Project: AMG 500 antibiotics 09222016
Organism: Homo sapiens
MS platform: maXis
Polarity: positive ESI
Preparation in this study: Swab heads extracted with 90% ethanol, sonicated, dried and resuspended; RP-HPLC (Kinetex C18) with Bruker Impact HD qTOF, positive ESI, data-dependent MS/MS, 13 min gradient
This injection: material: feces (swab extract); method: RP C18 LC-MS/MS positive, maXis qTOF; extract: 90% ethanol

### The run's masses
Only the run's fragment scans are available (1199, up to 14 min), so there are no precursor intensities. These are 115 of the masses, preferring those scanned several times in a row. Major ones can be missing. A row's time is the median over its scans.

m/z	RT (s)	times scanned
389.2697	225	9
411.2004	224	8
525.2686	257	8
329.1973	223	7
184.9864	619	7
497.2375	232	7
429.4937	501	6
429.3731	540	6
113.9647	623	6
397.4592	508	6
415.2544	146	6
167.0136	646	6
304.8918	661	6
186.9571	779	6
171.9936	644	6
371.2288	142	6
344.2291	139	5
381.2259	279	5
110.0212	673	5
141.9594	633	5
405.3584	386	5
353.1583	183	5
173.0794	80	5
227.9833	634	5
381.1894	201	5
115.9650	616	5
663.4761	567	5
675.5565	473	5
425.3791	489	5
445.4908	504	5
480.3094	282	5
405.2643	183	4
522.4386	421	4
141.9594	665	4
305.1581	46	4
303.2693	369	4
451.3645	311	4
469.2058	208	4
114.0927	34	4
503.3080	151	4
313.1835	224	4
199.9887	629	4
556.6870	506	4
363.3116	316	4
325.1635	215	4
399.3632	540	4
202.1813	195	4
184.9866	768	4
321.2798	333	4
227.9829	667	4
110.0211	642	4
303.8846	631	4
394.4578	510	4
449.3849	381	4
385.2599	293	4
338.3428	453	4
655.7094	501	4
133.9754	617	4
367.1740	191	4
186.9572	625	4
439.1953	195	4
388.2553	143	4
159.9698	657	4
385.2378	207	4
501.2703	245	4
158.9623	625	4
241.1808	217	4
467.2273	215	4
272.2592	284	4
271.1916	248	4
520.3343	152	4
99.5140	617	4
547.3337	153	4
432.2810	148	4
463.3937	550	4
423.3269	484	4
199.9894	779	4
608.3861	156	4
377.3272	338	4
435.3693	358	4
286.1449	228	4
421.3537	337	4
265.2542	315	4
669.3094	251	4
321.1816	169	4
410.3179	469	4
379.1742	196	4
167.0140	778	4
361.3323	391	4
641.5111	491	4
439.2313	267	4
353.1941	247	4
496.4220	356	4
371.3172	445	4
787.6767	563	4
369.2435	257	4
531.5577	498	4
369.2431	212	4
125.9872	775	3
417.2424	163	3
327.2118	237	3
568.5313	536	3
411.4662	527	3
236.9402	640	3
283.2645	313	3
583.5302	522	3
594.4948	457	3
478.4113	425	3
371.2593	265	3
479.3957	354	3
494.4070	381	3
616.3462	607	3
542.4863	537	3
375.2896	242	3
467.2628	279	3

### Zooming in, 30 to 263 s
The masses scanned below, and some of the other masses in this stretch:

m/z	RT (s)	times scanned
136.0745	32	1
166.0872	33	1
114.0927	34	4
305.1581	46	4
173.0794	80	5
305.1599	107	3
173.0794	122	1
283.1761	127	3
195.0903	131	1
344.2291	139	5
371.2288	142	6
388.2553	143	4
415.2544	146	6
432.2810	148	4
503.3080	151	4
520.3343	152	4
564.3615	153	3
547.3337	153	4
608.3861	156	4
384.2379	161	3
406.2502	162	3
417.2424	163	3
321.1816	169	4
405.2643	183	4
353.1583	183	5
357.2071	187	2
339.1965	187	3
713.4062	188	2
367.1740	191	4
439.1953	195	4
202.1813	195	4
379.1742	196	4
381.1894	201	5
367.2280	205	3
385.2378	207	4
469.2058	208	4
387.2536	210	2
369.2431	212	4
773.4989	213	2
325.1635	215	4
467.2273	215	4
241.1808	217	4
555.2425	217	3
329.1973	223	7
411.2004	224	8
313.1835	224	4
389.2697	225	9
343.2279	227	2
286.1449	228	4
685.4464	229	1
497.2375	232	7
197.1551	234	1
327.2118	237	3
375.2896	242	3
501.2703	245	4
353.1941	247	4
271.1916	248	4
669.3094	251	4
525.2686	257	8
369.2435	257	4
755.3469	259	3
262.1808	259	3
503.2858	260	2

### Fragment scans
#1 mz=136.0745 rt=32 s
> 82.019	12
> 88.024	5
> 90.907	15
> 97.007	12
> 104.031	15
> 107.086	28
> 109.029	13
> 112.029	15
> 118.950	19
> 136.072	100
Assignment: Not annotated.

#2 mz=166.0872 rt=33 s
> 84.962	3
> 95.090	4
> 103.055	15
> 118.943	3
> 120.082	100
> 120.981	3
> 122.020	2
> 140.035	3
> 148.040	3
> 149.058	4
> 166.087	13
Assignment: Mass differences fit CH2O2 to 120.082. Low-mass fragments fit 103.055 C8H7+.

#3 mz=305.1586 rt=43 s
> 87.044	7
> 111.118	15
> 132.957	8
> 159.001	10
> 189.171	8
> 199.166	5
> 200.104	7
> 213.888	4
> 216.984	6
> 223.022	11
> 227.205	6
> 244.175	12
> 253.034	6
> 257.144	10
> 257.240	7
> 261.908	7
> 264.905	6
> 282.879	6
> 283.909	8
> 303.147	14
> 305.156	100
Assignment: Tentative composition C12H26NaO7+. This ion alone may not settle the call.

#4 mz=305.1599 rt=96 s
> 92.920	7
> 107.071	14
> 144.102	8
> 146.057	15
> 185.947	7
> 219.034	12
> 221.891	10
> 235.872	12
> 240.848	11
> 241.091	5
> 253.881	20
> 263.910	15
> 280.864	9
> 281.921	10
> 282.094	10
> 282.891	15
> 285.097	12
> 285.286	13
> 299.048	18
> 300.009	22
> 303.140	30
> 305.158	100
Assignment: Low-mass fragments fit 144.102 C7H14NO2+, 107.071 C4H11O3+.

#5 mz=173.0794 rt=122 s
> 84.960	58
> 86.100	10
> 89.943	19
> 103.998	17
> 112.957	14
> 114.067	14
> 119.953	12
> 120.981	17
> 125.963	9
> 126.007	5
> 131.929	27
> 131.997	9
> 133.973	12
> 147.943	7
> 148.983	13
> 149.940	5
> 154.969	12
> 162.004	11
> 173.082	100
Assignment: Likely inorganic or metal-containing ion. A better scan would help confirm this.

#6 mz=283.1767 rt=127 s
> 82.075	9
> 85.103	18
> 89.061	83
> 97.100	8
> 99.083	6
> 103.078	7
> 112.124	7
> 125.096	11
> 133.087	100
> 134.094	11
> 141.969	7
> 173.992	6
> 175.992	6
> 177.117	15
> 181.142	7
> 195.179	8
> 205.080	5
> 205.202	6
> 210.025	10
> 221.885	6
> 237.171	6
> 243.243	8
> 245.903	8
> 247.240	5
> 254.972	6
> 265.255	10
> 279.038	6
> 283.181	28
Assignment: Composition C12H27O7+; not identified further. A better scan would help confirm this.

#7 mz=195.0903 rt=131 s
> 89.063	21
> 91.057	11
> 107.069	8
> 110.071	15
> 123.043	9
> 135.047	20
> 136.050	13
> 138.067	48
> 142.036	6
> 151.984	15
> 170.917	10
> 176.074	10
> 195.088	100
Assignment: No annotation.

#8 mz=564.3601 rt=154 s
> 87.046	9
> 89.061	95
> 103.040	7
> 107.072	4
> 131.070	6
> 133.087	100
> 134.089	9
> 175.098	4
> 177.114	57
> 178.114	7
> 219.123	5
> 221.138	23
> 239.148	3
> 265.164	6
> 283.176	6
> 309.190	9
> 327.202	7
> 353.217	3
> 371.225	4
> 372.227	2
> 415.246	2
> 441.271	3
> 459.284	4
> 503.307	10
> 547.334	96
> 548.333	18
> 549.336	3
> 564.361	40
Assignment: Composition C24H54NO13+; not identified further. Likely class: Organooxygen compounds.
Peak assignments: 131.070 C6H11O3+ | 133.087 C6H13O3+ | 177.114 C11H15NO+• | 219.123 C10H19O5+ | 221.138 C10H21O5+ | 265.164 C12H25O6+ | 283.176 C12H27O7+ | 309.190 C14H29O7+ | 327.202 C14H31O8+ | 503.307 C22H47O12+ (loss of C2H7NO) | 547.334 C24H51O13+ (loss of NH3) | 564.361 precursor

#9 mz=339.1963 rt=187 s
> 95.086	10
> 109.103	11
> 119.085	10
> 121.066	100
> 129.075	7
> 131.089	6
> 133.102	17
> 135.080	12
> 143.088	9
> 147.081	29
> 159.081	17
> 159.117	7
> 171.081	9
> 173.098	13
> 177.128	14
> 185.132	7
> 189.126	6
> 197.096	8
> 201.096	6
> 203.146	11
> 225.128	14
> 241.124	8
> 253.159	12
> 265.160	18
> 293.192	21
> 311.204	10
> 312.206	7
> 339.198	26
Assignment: Composition C22H27O3+; not identified further.

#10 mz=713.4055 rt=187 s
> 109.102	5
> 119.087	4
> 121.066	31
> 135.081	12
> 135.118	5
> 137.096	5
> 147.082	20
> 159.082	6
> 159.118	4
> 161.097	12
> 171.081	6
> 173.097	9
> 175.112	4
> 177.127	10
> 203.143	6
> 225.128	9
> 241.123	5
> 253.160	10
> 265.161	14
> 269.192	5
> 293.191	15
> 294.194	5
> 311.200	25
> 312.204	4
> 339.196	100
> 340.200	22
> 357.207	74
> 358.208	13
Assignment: Composition C44H57O8+; not identified further. Likely class: Steroids and steroid derivatives.
Peak assignments: 109.102 C8H13+ | 135.081 C9H11O+ | 137.096 C9H13O+ | 159.118 C12H15+ | 161.097 C11H13O+ | 171.081 C12H11O+ | 173.097 C12H13O+ | 177.127 C12H17O+ | 203.143 C14H19O+ | 225.128 C16H17O+ | 241.123 C16H17O2+ | 253.160 C18H21O+ | 293.191 C21H25O+ | 311.200 C21H27O2+ | 339.196 C22H27O3+ | 357.207 C22H29O4+

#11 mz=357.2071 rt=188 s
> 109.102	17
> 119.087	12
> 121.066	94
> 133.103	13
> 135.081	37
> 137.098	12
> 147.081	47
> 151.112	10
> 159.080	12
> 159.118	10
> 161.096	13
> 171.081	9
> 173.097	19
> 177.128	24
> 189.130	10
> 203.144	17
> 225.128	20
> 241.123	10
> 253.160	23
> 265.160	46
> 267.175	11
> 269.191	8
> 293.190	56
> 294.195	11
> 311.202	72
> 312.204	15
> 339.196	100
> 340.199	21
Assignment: C22H29O4+; most likely C22H28O4 as [M+H]+. No structure assigned. Likely class: Steroids and steroid derivatives.
Ranked candidates for C22H28O4 [M+H]+: 0.08 CC(C(=O)O)C1CCC2C3CCC4=CC(=O)C=CC4(C)C3C(=O)CC12C | 0.05 CC1CC2C3CCC4=CC(=O)C=CC4(C)C3CCC2(C)C1C(=O)C(=O)O | 0.05 CC(C(=O)O)C1CCC2C3CCC4=CC(=O)C=CC4(C)C3CC(=O)C12C (in silico) | 0.04 CC1CC2C3CCC4=CC(=O)C=CC4(C)C34OC4CC2(C)C1C(=O)CO | 0.78 something else
Peak assignments: 109.102 C8H13+ | 135.081 C9H11O+ | 151.112 C10H15O+ | 159.080 C11H11O+ | 161.096 C11H13O+ | 171.081 C12H11O+ | 177.128 C12H17O+ | 203.144 C14H19O+ | 225.128 C16H17O+ | 241.123 C16H17O2+ | 253.160 C18H21O+ | 265.160 C19H21O+ (loss of C3H8O3) | 267.175 C19H23O+ (loss of C3H6O3) | 269.191 C19H25O+ (loss of C3H4O3) | 293.190 C21H25O+ (loss of CH2O2 + H2O) | 311.202 C21H27O2+ (loss of CH2O2) | 339.196 C22H27O3+ (loss of H2O)

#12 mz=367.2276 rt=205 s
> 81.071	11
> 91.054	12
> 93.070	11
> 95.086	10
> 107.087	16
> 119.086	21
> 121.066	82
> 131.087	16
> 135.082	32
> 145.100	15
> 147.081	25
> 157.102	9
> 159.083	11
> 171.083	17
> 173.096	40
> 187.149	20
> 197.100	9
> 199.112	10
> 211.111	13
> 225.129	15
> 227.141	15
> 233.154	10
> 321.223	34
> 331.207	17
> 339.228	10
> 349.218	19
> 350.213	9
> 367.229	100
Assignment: Composition C24H31O3+; not identified further. Likely class: Steroids and steroid derivatives.
Peak assignments: 81.071 C6H9+ | 91.054 C7H7+ | 93.070 C7H9+ | 95.086 C7H11+ | 119.086 C9H11+ | 121.066 C8H9O+ | 145.100 C11H13+ | 147.081 C10H11O+ | 157.102 C12H13+ | 173.096 C12H13O+ | 187.149 C14H19+ | 199.112 C14H15O+ | 211.111 C15H15O+ | 233.154 C15H21O2+ | 321.223 C23H29O+ (loss of CH2O2) | 331.207 C24H27O+ (loss of 2 H2O) | 349.218 C24H29O2+ (loss of H2O) | 367.229 precursor

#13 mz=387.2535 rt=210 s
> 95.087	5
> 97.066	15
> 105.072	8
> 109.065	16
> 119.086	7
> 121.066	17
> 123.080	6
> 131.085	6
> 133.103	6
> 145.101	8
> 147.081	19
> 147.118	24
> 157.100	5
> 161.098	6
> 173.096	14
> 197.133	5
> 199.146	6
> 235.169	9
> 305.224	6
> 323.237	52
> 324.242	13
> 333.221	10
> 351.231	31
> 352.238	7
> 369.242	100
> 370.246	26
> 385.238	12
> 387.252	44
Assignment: Composition C24H35O4+; not identified further. Likely class: Steroids and steroid derivatives.
Peak assignments: 109.065 C7H9O+ | 119.086 C9H11+ | 121.066 C8H9O+ | 123.080 C8H11O+ | 131.085 C10H11+ | 145.101 C11H13+ | 147.081 C10H11O+ | 147.118 C11H15+ | 157.100 C12H13+ | 173.096 C12H13O+ | 197.133 C15H17+ | 235.169 C15H23O2+ | 305.224 C23H29+ | 323.237 C23H31O+ (loss of CH2O2 + H2O) | 333.221 C24H29O+ (loss of 3 H2O) | 351.231 C24H31O2+ (loss of 2 H2O) | 369.242 C24H33O3+ (loss of H2O) | 387.252 precursor

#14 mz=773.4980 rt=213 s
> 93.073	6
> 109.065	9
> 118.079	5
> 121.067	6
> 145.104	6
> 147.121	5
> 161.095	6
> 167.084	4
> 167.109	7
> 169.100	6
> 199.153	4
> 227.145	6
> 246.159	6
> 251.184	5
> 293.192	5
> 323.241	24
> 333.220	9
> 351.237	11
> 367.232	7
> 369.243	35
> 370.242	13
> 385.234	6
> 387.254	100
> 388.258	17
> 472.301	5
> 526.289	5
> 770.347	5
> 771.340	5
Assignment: Tentative composition C48H69O8+.
Peak assignments: 109.065 C7H9O+ | 167.084 C13H11+ | 169.100 C13H13+ | 251.184 C12H27O5+ | 323.241 C16H35O6+ | 333.220 C24H29O+ | 351.237 C17H35O7+ | 367.232 C17H35O8+ | 369.243 C24H33O3+ | 387.254 C24H35O4+

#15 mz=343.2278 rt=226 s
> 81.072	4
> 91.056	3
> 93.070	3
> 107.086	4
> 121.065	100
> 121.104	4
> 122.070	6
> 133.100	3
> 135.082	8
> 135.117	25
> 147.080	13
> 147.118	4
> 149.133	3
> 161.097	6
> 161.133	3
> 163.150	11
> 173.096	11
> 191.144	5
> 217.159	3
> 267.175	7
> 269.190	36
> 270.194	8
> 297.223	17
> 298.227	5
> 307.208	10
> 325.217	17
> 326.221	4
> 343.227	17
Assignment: Composition C22H31O3+; not identified further. Likely class: Steroids and steroid derivatives.
Peak assignments: 107.086 C8H11+ | 121.065 C8H9O+ | 135.117 C10H15+ | 147.080 C10H11O+ | 147.118 C11H15+ | 173.096 C12H13O+ | 267.175 C19H23O+ (loss of C3H8O2) | 269.190 C19H25O+ (loss of C3H6O2) | 297.223 C21H29O+ (loss of CH2O2) | 325.217 C22H29O2+ (loss of H2O) | 343.227 precursor

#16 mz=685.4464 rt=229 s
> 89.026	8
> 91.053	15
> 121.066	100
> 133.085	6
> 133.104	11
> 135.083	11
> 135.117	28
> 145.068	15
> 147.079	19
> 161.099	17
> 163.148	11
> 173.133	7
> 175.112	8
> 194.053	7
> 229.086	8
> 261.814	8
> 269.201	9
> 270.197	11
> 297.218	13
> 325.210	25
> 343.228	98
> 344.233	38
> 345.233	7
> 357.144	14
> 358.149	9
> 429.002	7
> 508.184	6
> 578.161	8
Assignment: Tentative composition C44H61O6+. This ion alone may not settle the call.

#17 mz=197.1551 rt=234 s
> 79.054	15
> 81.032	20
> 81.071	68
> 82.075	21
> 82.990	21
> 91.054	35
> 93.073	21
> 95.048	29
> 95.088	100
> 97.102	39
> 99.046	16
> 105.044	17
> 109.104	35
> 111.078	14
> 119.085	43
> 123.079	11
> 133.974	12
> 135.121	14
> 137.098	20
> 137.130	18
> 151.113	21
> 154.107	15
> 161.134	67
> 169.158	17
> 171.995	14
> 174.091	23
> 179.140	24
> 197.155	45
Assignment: Composition C12H21O2+; not identified further. A better scan would help confirm this.

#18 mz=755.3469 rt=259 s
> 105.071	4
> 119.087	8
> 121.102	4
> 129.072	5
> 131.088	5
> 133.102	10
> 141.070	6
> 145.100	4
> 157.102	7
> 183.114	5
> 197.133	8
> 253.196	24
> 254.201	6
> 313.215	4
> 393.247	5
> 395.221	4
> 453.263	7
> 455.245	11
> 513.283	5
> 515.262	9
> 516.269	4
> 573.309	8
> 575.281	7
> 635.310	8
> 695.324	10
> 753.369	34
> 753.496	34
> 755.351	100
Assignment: Mass differences fit C2H4O2 to 695.324, C6H12O6 to 575.281. Low-mass fragments fit 157.102 C12H13+, 141.070 C11H9+.

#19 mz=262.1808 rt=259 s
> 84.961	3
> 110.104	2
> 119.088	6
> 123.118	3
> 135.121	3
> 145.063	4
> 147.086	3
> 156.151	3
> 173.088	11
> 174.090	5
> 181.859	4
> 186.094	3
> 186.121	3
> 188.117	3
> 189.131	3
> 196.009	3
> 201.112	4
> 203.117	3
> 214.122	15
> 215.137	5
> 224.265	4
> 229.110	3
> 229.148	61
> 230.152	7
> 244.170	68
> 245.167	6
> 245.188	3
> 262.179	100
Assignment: C16H24NO2+; most likely C16H23NO2 as [M+H]+. No structure assigned. A better scan would help confirm this.
Ranked candidates for C16H23NO2 [M+H]+: 0.09 CCC1C(=O)Nc2c1cc(C)cc2C(O)C(C)(C)C | 0.04 Inundatine, CC1CC2CC(=O)C34CC(O)CN5CC3CC2C54C1 | 0.04 Acrifoline, CC1CC23C4=CCCN2CCCC3C(O)CC4C1=O | 0.03 CC1CC2CC(=O)C3=CCCN4CCCC32C4(O)C1 | 0.80 something else
Peak assignments: 123.118 C9H15+ | 214.122 C14H16NO+ | 244.170 C16H22NO+ (loss of H2O) | 262.179 precursor

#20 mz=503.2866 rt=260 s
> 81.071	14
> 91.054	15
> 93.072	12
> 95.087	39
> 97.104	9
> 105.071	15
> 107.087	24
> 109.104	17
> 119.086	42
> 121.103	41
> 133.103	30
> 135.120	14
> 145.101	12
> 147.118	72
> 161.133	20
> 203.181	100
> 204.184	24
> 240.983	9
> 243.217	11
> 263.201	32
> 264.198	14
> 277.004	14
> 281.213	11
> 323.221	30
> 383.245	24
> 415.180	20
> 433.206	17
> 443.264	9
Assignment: Mass differences fit C6H12O6 to 323.221. Low-mass fragments fit 161.133 C12H17+, 145.101 C11H13+, 119.086 C9H11+, 91.054 C7H7+, 81.071 C6H9+.

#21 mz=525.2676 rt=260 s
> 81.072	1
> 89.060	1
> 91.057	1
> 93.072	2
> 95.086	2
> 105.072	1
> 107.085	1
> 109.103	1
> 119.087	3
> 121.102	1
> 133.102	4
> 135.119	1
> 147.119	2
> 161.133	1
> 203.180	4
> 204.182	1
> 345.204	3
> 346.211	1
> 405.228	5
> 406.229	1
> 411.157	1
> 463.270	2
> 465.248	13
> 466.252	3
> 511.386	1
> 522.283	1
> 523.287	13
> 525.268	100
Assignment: Mass differences fit C2H4O2 to 465.248, C6H12O6 to 345.204. Low-mass fragments fit 161.133 C12H17+, 133.102 C10H13+, 121.102 C9H13+, 107.085 C8H11+, 95.086 C7H11+, 89.060 C4H9O2+.

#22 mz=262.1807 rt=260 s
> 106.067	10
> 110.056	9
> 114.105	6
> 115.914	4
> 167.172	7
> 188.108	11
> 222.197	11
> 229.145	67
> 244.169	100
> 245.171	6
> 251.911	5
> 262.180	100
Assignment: C16H24NO2+; most likely C16H23NO2 as [M+H]+. No structure assigned.
Ranked candidates for C16H23NO2 [M+H]+: 0.12 CCC1C(=O)Nc2c1cc(C)cc2C(O)C(C)(C)C | 0.05 Inundatine, CC1CC2CC(=O)C34CC(O)CN5CC3CC2C54C1 | 0.05 Acrifoline, CC1CC23C4=CCCN2CCCC3C(O)CC4C1=O | 0.03 CC1CC2CC(=O)C3=CCCN4CCCC32C4(O)C1 | 0.75 something else
Peak assignments: 188.108 C12H14NO+ (loss of C4H10O) | 229.145 C15H19NO+• | 244.169 C16H22NO+ (loss of H2O) | 262.180 precursor

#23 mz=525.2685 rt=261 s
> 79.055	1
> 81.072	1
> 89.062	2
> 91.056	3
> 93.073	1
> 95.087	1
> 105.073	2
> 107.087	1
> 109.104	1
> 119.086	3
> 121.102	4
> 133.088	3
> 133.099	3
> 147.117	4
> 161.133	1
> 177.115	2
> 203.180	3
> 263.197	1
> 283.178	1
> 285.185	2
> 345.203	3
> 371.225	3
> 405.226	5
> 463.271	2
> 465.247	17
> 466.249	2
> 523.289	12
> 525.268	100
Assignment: Mass differences fit C2H4O2 to 465.247, C6H12O6 to 345.203. Low-mass fragments fit 161.133 C12H17+, 147.117 C11H15+, 119.086 C9H11+, 79.055 C6H7+.

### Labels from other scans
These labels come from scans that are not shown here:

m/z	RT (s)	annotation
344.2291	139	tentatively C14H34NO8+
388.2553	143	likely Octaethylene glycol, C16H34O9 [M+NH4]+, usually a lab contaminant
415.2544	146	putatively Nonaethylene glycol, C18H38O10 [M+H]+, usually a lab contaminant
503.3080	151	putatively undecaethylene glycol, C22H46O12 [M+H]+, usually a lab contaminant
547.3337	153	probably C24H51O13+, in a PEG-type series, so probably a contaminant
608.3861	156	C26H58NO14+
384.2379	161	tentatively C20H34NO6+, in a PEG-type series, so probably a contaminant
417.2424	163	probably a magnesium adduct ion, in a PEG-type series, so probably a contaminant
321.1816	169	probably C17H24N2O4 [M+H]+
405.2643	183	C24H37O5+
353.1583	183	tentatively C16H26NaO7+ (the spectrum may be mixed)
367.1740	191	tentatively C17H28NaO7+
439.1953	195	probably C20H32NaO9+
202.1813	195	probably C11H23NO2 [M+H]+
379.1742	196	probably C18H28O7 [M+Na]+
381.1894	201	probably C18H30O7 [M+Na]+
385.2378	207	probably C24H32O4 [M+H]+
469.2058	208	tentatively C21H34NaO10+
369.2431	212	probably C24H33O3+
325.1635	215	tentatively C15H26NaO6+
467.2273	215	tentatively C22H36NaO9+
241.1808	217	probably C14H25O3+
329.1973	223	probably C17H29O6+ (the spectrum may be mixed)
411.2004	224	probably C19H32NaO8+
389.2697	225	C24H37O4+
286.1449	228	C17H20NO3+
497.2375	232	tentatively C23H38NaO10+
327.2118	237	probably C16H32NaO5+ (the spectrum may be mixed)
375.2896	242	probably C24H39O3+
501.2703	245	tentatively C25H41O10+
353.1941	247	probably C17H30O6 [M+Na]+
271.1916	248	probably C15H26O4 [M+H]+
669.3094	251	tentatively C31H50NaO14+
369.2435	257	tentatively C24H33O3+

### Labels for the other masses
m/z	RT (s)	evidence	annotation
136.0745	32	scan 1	unassigned
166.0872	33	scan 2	unassigned
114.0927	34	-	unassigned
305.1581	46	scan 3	tentatively C12H26NaO7+
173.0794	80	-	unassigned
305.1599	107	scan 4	unassigned
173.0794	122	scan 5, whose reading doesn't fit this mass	unassigned
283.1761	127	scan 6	probably C12H27O7+, in a PEG-type series, so probably a contaminant
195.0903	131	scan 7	unassigned
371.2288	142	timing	probably [M+H]+ of the molecule that gives 388.2553 (likely Octaethylene glycol), usually a lab contaminant
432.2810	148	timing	probably [M+NH4]+ of the molecule that gives 415.2544 (putatively Nonaethylene glycol), usually a lab contaminant
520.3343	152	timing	probably [M+NH4]+ of the molecule that gives 503.3080 (putatively undecaethylene glycol), usually a lab contaminant
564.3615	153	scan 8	C24H54NO13+
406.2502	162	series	likely a PEG-type polymer or detergent, in a series with steps of C2H4O
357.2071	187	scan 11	probably C22H28O4 [M+H]+
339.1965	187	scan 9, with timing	probably [M+H-H2O]+ of the molecule that gives 357.2071 (C22H28O4)
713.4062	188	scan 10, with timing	probably [2M+H]+ of the molecule that gives 357.2071 (C22H28O4)
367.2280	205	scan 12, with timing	probably [M+H-H2O]+ of the molecule that gives 385.2378 (C24H32O4)
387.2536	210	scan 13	C24H35O4+
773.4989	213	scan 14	tentatively C48H69O8+
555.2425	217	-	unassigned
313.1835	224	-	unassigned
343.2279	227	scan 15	C22H31O3+
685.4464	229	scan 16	tentatively C44H61O6+
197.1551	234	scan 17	probably C12H21O2+
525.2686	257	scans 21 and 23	unassigned
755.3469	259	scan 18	unassigned
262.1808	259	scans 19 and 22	probably C16H23NO2 [M+H]+
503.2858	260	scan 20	unassigned

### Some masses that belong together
- At 143 s, 2 masses probably come from one molecule, likely Octaethylene glycol (C16H34O9), usually a lab contaminant: 388.2553 [M+NH4]+ and 371.2288 [M+H]+.
- At 146 s, 2 masses probably come from one molecule, putatively Nonaethylene glycol (C18H38O10), usually a lab contaminant: 415.2544 [M+H]+ and 432.2810 [M+NH4]+.
- At 151 s, 2 masses probably come from one molecule, putatively undecaethylene glycol (C22H46O12), usually a lab contaminant: 503.3080 [M+H]+ and 520.3343 [M+NH4]+.
- At 187 s, 3 masses probably come from one molecule, C22H28O4: 357.2071 [M+H]+, 339.1965 [M+H-H2O]+ and 713.4062 [2M+H]+.
- At 207 s, 2 masses probably come from one molecule, C24H32O4: 385.2378 [M+H]+ and 367.2280 [M+H-H2O]+.